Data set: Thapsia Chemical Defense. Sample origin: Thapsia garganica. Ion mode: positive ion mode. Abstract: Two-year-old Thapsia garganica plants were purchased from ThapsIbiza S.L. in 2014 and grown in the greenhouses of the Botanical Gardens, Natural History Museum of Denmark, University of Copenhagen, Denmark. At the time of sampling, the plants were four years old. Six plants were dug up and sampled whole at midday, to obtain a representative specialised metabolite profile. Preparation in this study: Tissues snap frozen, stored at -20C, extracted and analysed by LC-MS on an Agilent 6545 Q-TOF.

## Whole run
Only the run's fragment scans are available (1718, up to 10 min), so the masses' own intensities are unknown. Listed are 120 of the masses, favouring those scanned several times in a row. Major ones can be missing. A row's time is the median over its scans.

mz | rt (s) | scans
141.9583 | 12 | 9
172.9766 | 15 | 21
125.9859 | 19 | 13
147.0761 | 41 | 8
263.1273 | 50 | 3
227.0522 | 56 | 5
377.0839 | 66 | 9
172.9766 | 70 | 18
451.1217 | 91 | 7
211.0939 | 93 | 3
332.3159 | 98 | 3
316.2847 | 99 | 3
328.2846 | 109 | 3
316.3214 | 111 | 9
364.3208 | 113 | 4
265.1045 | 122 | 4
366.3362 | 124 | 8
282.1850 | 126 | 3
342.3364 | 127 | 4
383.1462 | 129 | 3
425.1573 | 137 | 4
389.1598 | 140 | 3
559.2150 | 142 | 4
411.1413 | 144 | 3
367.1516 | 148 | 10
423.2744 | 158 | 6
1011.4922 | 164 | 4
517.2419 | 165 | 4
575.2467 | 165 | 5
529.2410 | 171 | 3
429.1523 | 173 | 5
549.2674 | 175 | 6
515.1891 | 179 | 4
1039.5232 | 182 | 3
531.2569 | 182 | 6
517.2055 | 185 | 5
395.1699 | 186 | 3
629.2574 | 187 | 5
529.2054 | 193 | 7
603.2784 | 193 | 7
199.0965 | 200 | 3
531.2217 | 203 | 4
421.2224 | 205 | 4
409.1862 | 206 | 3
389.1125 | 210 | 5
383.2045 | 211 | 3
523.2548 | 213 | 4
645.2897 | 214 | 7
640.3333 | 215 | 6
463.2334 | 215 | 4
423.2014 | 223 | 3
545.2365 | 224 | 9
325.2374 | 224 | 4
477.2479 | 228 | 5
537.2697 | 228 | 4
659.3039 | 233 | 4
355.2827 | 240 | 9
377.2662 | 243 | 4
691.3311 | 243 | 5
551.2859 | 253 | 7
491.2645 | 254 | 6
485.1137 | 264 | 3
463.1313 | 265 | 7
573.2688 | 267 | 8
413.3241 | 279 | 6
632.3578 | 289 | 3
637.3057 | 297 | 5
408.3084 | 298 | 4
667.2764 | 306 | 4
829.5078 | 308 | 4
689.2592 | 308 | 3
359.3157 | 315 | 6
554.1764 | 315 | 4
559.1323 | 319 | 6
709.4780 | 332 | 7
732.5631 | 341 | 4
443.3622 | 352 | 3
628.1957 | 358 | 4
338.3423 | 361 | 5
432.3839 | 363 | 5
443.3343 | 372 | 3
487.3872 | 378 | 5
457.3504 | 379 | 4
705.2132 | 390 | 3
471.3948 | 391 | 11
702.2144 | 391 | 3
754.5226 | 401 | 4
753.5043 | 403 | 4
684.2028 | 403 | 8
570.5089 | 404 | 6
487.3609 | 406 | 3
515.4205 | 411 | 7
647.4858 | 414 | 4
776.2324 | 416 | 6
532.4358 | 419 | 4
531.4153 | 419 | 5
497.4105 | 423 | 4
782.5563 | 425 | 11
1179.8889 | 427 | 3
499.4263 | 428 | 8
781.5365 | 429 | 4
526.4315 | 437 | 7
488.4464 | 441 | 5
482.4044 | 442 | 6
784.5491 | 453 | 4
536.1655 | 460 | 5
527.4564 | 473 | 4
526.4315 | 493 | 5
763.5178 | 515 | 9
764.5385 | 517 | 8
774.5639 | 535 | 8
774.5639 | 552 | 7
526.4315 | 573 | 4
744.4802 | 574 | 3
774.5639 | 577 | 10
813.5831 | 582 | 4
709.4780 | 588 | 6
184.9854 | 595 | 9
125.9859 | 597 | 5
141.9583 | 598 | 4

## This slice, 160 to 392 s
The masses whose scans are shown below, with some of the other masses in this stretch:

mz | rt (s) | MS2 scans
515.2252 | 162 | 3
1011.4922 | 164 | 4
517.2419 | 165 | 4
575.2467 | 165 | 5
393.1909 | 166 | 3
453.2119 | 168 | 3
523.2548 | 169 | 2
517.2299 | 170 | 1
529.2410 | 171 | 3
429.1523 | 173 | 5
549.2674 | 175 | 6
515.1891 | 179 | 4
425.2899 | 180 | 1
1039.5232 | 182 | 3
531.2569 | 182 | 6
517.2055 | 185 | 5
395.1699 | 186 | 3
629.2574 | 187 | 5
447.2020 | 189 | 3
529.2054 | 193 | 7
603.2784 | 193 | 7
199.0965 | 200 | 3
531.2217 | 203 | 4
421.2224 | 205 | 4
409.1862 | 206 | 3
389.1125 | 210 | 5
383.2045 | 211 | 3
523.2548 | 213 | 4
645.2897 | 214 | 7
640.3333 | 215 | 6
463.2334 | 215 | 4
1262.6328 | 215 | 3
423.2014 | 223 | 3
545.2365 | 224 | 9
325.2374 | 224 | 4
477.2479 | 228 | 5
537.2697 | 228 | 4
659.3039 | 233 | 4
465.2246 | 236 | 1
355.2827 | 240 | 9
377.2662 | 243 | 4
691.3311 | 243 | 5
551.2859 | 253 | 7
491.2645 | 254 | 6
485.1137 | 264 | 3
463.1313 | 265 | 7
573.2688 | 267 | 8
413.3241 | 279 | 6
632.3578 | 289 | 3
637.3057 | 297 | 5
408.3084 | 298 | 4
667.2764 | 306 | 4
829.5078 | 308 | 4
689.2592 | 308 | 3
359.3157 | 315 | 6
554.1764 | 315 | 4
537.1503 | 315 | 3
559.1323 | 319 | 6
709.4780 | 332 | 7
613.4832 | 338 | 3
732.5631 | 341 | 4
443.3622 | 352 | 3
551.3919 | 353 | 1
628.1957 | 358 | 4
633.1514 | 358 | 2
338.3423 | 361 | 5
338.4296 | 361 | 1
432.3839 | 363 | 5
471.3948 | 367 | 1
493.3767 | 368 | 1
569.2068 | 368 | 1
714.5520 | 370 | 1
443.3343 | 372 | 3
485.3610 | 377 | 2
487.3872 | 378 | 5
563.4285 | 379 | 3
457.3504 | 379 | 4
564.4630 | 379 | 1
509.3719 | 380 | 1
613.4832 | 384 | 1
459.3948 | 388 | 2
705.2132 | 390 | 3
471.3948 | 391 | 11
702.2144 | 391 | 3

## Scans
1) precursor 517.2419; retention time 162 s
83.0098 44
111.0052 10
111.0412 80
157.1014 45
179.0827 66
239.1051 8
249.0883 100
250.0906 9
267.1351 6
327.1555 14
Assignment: Tentative composition C28H37O9+. A better scan would help confirm this. Some main peaks are unassigned, so the spectrum may be mixed.

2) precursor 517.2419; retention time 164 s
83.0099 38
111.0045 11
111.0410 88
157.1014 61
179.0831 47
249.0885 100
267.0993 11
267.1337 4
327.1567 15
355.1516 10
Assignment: Ion C26H38NaO9+, likely [M+Na]+ of C26H38O9; structure open. Another ion of the same compound would help confirm this. (p = 0.82).
Assigned peaks: 355.1516: C19H24NaO5+ | 267.1337: C16H20NaO2+ | 157.1014: C12H13+ | 111.0410: C4H8NaO2+ | 111.0045: C3H4NaO3+ | 83.0099: C2H4NaO2+

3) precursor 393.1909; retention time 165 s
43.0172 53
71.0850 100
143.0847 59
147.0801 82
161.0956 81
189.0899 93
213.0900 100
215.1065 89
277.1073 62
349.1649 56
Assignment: Ion C21H29O7+, likely [M+H]+ of C21H28O7; structure open. (p = 0.80).
Assigned peaks: 349.1649: C19H25O6+ (loss of C2H4O) | 277.1073: C15H17O5+ | 215.1065: C14H15O2+ | 213.0900: C14H13O2+ | 189.0899: C12H13O2+ | 161.0956: C11H13O+ | 147.0801: C10H11O+ | 143.0847: C11H11+ | 71.0850: C5H11+ | 43.0172: C2H3O+

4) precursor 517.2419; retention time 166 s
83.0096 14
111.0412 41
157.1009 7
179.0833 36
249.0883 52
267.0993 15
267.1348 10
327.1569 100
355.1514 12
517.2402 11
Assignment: Tentative composition C28H37O9+. A better scan would help confirm this. Some main peaks are unassigned, so the spectrum may be mixed.

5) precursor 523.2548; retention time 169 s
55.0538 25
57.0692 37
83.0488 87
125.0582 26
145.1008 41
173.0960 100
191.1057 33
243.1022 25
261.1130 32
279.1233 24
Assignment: Ion C27H39O10+, likely [M+H]+ of C27H38O10; structure open. (p = 0.95).
Candidates for C27H38O10 [M+H]+, with the chance of each: Trilobolide, CC=C(C)C(=O)OC1CC2C(=C1C)C1OC(=O)C(C)(O)C1(O)C(OC(=O)C(C)CC)CC2(C)OC(C)=O 26% | not listed 74%
Assigned peaks: 279.1233: C15H19O5+ | 261.1130: C15H17O4+ | 243.1022: C15H15O3+ | 191.1057: C12H15O2+ | 173.0960: C12H13O+ | 145.1008: C11H13+ | 83.0488: C5H7O+ | 57.0692: C4H9+ | 55.0538: C4H7+

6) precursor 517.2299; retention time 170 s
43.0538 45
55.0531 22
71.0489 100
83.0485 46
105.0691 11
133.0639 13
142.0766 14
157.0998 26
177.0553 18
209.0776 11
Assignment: By mass alone: 105.0691 C8H9+, 55.0531 C4H7+, 43.0538 C3H7+.

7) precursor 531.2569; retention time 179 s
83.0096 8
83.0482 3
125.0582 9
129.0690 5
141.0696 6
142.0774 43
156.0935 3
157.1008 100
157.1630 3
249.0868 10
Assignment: Ion C27H40NaO9+, likely [M+Na]+ of C27H40O9; structure open. Another ion of the same compound would help confirm this. (p = 0.86).
Assigned peaks: 249.0868: C15H14NaO2+ | 157.1008: C12H13+ | 142.0774: C11H10+• | 141.0696: C11H9+ | 129.0690: C10H9+ | 83.0096: C2H4NaO2+

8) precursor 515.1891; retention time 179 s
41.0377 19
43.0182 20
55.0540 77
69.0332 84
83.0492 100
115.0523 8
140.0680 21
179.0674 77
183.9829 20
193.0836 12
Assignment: Ion C25H32NaO10+, likely [M+Na]+ of C25H32O10; structure open. A better scan would help confirm this. (p = 0.90).
Assigned peaks: 193.0836: C9H14NaO3+ | 179.0674: C8H12NaO3+ | 83.0492: C5H7O+ | 69.0332: C4H5O+ | 55.0540: C4H7+ | 43.0182: C2H3O+ | 41.0377: C3H5+

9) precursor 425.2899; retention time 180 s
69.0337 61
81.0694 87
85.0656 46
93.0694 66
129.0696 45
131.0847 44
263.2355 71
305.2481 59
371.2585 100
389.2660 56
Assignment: Tentative composition C24H41O6+. (p = 0.83).
Assigned peaks: 389.2660: C24H37O4+ (loss of 2 H2O) | 371.2585: C24H35O3+ (loss of 3 H2O) | 305.2481: C20H33O2+ | 263.2355: C18H31O+ | 131.0847: C10H11+ | 129.0696: C10H9+ | 93.0694: C7H9+ | 85.0656: C5H9O+ | 81.0694: C6H9+ | 69.0337: C4H5O+

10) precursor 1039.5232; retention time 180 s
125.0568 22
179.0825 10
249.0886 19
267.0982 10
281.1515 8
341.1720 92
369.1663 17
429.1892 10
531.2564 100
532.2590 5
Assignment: Appears at about the same time as scan 7, and the two masses fit one molecule, C27H40O9, as [M+Na]+ there and [2M+Na]+ here. The ion is then C54H80NaO18+.
Assigned peaks: 267.0982: C15H16NaO3+ | 125.0568: C5H10NaO2+

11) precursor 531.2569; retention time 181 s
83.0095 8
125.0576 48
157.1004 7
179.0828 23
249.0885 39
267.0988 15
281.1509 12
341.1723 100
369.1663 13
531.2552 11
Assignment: Candidate ion formulas, none certain: C27H40NaO9+, score 0.29. By mass alone: 157.1004 C12H13+.

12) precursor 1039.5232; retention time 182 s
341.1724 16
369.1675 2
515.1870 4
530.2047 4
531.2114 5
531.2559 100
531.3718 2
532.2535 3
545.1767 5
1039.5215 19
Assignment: Elutes with scan 7, and together they fit one molecule, C27H40O9, as [M+Na]+ there and [2M+Na]+ here. So this ion is probably C54H80NaO18+.

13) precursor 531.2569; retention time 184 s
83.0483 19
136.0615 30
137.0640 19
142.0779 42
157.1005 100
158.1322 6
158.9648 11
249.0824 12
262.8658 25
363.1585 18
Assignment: Ion C27H40NaO9+, likely [M+Na]+ of C27H40O9; structure open. Another ion of the same compound would help confirm this. (p = 0.87).
Assigned peaks: 157.1005: C12H13+ | 142.0779: C11H10+• | 83.0483: C5H7O+

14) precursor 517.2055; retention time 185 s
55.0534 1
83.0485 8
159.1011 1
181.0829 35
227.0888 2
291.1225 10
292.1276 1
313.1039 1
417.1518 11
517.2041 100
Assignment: Ion C25H34NaO10+, likely [M+Na]+ of C25H34O10; structure open. (p = 0.87).
Candidates for C25H34O10 [M+Na]+, with the chance of each: CC=C(C)C(=O)OC(c1cc(OC)c2c(c1)OCO2)C(C)OC(=O)C(C)(O)C(C)OC(=O)CCC 48% | CC=C(C)C(=O)OC(c1cc(OC)c2c(c1)OCO2)C(C)OC(=O)C(O)C(C)OC(=O)CC(C)C 9% | COc1cc(C(OC(=O)C=C(C)C)C(C)OC(=O)C(O)C(C)OC(=O)CC(C)C)cc2c1OCO2 3% | not listed 40%
Assigned peaks: 517.2041: precursor | 291.1225: C16H19O5+ | 227.0888: C9H16NaO5+ | 181.0829: C8H14NaO3+ | 159.1011: C8H15O3+ | 83.0485: C5H7O+

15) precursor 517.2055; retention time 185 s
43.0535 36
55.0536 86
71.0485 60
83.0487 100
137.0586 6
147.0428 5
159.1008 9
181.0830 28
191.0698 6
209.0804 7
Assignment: [M+Na]+ of C25H34O10; best candidate, uncertain: CC=C(C)C(=O)OC(c1cc(OC)c2c(c1)OCO2)C(C)OC(=O)C(C)(O)C(C)OC(=O)CCC. (p = 0.57).
Candidates for C25H34O10 [M+Na]+, with the chance of each: CC=C(C)C(=O)OC(c1cc(OC)c2c(c1)OCO2)C(C)OC(=O)C(C)(O)C(C)OC(=O)CCC 57% | not listed 43%
Assigned peaks: 209.0804: C11H13O4+ | 191.0698: C11H11O3+ | 181.0830: C8H14NaO3+ | 159.1008: C8H15O3+ | 147.0428: C9H7O2+ | 137.0586: C8H9O2+ | 83.0487: C5H7O+ | 71.0485: C4H7O+ | 55.0536: C4H7+ | 43.0535: C3H7+

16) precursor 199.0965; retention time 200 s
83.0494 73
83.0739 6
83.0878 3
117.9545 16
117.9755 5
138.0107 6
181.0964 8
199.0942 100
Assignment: Candidate ion formulas, none certain: C10H15O4+, score 0.16. By mass alone: 83.0494 C5H7O+.

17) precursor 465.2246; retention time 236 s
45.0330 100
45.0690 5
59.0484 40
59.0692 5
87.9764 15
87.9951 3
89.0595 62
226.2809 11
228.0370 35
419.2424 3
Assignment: Candidate ion formulas, none certain: C26H34NaO6+, score 0.21. By mass alone: 89.0595 C4H9O2+, 59.0484 C3H7O+, 45.0690 C3H9+, 45.0330 C2H5O+.

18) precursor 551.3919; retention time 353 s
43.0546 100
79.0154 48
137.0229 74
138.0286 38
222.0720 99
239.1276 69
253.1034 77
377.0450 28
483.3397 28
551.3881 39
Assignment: By mass alone: 138.0286 C5H4N3O2+, 43.0546 C3H7+.

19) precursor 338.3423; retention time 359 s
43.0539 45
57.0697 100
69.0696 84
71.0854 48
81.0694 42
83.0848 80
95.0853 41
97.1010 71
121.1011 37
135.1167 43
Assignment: Ion C22H44NO+, likely [M+H]+ of C22H43NO; structure open. (p = 0.93). Likely class: Fatty Acyls.
Assigned peaks: 135.1167: C10H15+ | 121.1011: C9H13+ | 97.1010: C7H13+ | 95.0853: C7H11+ | 83.0848: C6H11+ | 81.0694: C6H9+ | 71.0854: C5H11+ | 69.0696: C5H9+ | 57.0697: C4H9+ | 43.0539: C3H7+

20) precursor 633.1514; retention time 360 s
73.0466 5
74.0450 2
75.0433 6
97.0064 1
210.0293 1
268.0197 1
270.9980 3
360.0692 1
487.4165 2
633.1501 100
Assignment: By mass alone: 75.0433 C3H7O2+.

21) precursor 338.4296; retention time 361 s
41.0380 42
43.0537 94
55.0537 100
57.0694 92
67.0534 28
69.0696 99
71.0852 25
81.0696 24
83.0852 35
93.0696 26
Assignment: By mass alone: 93.0696 C7H9+, 83.0852 C6H11+, 81.0696 C6H9+, 71.0852 C5H11+, 69.0696 C5H9+, 67.0534 C5H7+, 57.0694 C4H9+, 55.0537 C4H7+, 43.0537 C3H7+, 41.0380 C3H5+.

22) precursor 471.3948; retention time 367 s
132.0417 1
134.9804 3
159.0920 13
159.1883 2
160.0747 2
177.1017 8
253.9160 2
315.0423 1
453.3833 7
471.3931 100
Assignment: Likely N-arachinoyl-5-hydroxytryptamide, CCCCCCCCCCCCCCCCCCCC(=O)NCCc1c[nH]c2ccc(O)cc12 or a close isomer (C30H50N2O2, [M+H]+). (p = 0.79). Likely class: Indoles and derivatives.
Candidates for C30H50N2O2 [M+H]+, with the chance of each: N-arachinoyl-5-hydroxytryptamide, CCCCCCCCCCCCCCCCCCCC(=O)NCCc1c[nH]c2ccc(O)cc12 24% | not listed 76%
Assigned peaks: 471.3931: precursor | 453.3833: C30H49N2O+ (loss of H2O) | 177.1017: C10H13N2O+ | 160.0747: C10H10NO+ | 159.0920: C10H11N2+

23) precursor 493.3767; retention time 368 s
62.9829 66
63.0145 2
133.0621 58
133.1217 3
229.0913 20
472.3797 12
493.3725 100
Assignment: Appears at about the same time as scan 22, and the two masses fit one molecule, C30H50N2O2, as [M+H]+ there and [M+Na]+ here. Likely N-arachinoyl-5-hydroxytryptamide, CCCCCCCCCCCCCCCCCCCC(=O)NCCc1c[nH]c2ccc(O)cc12 or a close isomer (C30H50N2O2, [M+Na]+). (p = 0.76). Likely class: Indoles and derivatives. Another ion of the same compound would help confirm this.
Assigned peaks: 493.3725: precursor | 133.1217: C7H17O2+ | 133.0621: C7H10NaO+ | 62.9829: C2NaO+

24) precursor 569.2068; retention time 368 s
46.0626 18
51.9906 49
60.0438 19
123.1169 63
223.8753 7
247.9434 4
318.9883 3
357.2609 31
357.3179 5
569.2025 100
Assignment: Tentative composition C30H34ClN2O7+. A better scan would help confirm this.

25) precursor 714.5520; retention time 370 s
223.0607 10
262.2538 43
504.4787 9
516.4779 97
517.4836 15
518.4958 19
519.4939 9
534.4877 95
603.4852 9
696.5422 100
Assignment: A weak lead: HexCer 34:2;O3, C40H75NO9, [M+H]+. (p = 0.57).
Assigned peaks: 696.5422: C40H74NO8+ (loss of H2O) | 534.4877: C34H64NO3+ | 519.4939: C38H63+ | 516.4779: C34H62NO2+ | 504.4787: C33H62NO2+ | 262.2538: C18H32N+ | 223.0607: C11H11O5+

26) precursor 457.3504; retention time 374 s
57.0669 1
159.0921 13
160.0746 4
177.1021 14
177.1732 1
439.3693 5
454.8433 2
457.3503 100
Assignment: Tentative composition C24H50NaO6+. A better scan would help confirm this.

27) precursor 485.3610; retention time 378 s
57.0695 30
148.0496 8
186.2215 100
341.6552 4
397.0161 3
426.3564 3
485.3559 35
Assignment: Tentative composition C29H50NaO4+. Another ion of the same compound would help confirm this. Some main peaks are unassigned, so the spectrum may be mixed.

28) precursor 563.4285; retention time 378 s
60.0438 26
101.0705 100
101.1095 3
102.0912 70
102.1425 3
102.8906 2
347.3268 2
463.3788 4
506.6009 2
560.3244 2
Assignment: By mass alone: 101.0705 C4H9N2O+, 60.0438 C2H6NO+.

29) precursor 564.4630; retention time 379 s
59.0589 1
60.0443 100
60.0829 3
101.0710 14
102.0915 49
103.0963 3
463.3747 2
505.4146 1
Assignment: Tentative composition C32H63NNaO5+. Another ion of the same compound would help confirm this. (p = 0.65).
Assigned peaks: 102.0915: C5H12NO+ | 60.0443: C2H6NO+

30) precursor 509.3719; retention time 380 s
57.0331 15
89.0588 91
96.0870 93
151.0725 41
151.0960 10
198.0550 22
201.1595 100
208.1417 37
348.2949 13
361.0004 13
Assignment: Ion C30H50N2NaO3+, likely [M+Na]+ of C30H50N2O3; structure open. Another ion of the same compound would help confirm this. (p = 0.88).
Assigned peaks: 198.0550: C12H8NO2+ | 151.0725: C7H12NaO2+ | 57.0331: C3H5O+

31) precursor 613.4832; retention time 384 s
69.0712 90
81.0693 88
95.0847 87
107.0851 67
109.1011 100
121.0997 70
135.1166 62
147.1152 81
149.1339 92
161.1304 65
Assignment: Ion C39H65O5+, likely [M+H]+ of C39H64O5; structure open. (p = 0.93).
Assigned peaks: 135.1166: C10H15+ | 121.0997: C9H13+ | 109.1011: C8H13+ | 107.0851: C8H11+ | 95.0847: C7H11+ | 81.0693: C6H9+

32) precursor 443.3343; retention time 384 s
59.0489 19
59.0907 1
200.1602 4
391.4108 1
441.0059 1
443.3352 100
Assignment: Tentative composition C23H48NaO6+. A better scan would help confirm this. (p = 0.87).
Candidates for C23H48O6 [M+Na]+, with the chance of each: 2-[2-[2-[2-(2-tridecoxyethoxy)ethoxy]ethoxy]ethoxy]ethanol, CCCCCCCCCCCCCOCCOCCOCCOCCOCCO 12% | CC(C)CCCCCCCCCCOCCOCCOCCOCCOCCO 6% | CC(C)CC(C)CCCC(C)CCOCCOCCOCCOCCOCCO 4% | CC(C)CC(C)CC(C)CC(C)COCCOCCOCCOCCOCCO 3% | CCC(CCCCCCOCCOCCOCCOCCOCCO)CC(C)C 3% | not listed 72%
Assigned peaks: 443.3352: precursor | 59.0489: C3H7O+

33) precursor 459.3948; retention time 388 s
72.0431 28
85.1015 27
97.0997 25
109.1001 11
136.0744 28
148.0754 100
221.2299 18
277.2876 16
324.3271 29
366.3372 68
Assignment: Candidate ion formulas, none certain: C29H51N2O2+, score 0.67. The first would be C29H50N2O2 as [M+H]+. Under C29H51N2O2+: assigned ions: 366.3372 C23H44NO2+, 324.3271 C21H42NO+, 277.2876 C20H37+, 148.0754 C9H10NO+, 136.0744 C8H10NO+, 109.1001 C8H13+, 97.0997 C7H13+, 85.1015 C6H13+, 72.0431 C3H6NO+.

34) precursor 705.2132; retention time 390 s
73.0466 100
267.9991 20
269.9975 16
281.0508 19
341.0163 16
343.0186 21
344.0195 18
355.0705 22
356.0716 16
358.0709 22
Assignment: Unknown.

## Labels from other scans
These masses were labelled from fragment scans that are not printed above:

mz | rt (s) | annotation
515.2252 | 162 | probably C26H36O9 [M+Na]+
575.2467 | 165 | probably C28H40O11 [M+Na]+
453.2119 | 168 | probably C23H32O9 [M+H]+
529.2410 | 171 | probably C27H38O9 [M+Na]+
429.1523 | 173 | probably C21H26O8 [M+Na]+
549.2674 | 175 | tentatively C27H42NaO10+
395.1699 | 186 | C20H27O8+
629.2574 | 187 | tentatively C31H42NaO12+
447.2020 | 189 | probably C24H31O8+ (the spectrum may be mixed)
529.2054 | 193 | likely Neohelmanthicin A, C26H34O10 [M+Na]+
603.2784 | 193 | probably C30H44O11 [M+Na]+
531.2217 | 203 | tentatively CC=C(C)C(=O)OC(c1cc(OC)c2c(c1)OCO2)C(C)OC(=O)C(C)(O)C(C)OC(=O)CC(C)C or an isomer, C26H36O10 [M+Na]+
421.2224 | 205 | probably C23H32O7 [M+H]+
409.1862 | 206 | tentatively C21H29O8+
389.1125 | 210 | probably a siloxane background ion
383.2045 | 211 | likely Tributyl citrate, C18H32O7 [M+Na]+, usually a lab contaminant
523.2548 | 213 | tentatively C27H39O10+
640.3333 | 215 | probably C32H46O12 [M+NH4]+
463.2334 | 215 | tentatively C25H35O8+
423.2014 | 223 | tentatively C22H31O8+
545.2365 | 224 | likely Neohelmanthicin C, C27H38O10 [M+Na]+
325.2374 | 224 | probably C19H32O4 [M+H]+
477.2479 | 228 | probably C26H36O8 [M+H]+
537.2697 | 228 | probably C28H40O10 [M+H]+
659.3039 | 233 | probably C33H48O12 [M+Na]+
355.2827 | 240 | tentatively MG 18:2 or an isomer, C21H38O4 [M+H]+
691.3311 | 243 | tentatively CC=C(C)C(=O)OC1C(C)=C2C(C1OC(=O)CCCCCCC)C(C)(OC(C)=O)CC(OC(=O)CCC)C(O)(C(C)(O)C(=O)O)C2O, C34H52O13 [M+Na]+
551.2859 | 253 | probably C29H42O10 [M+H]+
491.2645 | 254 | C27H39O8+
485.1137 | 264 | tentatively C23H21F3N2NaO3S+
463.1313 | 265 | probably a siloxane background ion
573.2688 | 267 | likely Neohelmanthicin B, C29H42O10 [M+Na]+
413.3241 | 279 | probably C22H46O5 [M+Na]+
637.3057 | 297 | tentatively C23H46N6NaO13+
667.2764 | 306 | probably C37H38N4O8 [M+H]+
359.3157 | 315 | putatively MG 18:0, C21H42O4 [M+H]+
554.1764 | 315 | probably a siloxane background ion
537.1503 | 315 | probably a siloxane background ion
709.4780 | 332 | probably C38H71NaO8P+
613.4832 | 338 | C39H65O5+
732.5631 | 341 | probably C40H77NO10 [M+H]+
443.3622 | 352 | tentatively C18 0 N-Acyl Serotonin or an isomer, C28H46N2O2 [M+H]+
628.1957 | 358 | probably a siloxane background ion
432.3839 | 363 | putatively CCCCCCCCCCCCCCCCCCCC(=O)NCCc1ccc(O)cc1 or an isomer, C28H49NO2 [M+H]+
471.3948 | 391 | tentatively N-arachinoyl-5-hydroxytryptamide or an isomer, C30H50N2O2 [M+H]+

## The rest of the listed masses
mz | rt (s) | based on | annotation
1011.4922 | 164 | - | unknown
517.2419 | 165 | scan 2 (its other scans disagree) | probably C26H38O9 [M+Na]+
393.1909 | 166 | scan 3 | probably C21H28O7 [M+H]+
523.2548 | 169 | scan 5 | probably C27H38O10 [M+H]+
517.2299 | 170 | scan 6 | unknown
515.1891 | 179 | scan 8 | probably C25H32O10 [M+Na]+
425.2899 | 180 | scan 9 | tentatively C24H41O6+
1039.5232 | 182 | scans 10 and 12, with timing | probably [2M+Na]+ of the molecule that gives 531.2569 (C27H40O9)
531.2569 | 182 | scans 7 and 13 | probably C27H40O9 [M+Na]+
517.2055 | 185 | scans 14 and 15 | tentatively CC=C(C)C(=O)OC(c1cc(OC)c2c(c1)OCO2)C(C)OC(=O)C(C)(O)C(C)OC(=O)CCC, C25H34O10 [M+Na]+
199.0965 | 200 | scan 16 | unknown
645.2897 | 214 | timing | probably [M+Na]+ of the molecule that gives 640.3333 (C32H46O12)
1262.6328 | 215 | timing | probably [2M+NH4]+ of the molecule that gives 640.3333 (C32H46O12)
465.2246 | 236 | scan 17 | unknown
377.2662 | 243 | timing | probably [M+Na]+ of the molecule that gives 355.2827 (tentatively MG 18:2 or an isomer)
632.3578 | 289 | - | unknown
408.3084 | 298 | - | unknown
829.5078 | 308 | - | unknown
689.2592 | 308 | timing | probably [M+Na]+ of the molecule that gives 667.2764 (C37H38N4O8)
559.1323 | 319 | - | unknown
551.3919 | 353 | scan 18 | unknown
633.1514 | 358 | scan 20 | unknown
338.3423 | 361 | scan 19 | probably C22H43NO [M+H]+
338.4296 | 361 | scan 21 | unknown
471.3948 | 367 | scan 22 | likely N-arachinoyl-5-hydroxytryptamide or an isomer, C30H50N2O2 [M+H]+
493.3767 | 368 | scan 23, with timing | probably [M+Na]+ of the molecule that gives 471.3948 (likely N-arachinoyl-5-hydroxytryptamide or an isomer)
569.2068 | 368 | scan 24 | tentatively C30H34ClN2O7+
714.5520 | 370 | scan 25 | tentatively HexCer 34:2;O3, C40H75NO9 [M+H]+
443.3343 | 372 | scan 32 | tentatively C23H48NaO6+
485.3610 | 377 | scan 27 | tentatively C29H50NaO4+ (the spectrum may be mixed)
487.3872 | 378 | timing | probably [M+H]+ of the molecule that gives 509.3719 (C30H50N2O3)
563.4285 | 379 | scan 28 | unknown
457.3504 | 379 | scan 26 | tentatively C24H50NaO6+
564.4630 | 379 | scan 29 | tentatively C32H63NNaO5+
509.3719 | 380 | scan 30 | probably C30H50N2O3 [M+Na]+
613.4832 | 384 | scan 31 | probably C39H64O5 [M+H]+
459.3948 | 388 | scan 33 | unknown
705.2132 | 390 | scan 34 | unknown
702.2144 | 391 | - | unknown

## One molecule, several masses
- At 182 s, 2 masses probably come from one molecule, C27H40O9: 531.2569 [M+Na]+ and 1039.5232 [2M+Na]+.
- At 215 s, 3 masses probably come from one molecule, C32H46O12: 640.3333 [M+NH4]+, 645.2897 [M+Na]+ and 1262.6328 [2M+NH4]+.
- At 240 s, 2 masses probably come from one molecule, tentatively MG 18:2 or an isomer (C21H38O4): 355.2827 [M+H]+ and 377.2662 [M+Na]+.
- At 306 s, 2 masses probably come from one molecule, C37H38N4O8: 667.2764 [M+H]+ and 689.2592 [M+Na]+.
- At 367 s, 2 masses probably come from one molecule, likely N-arachinoyl-5-hydroxytryptamide or an isomer (C30H50N2O2): 471.3948 [M+H]+ and 493.3767 [M+Na]+.
- At 380 s, 2 masses probably come from one molecule, C30H50N2O3: 509.3719 [M+Na]+ and 487.3872 [M+H]+.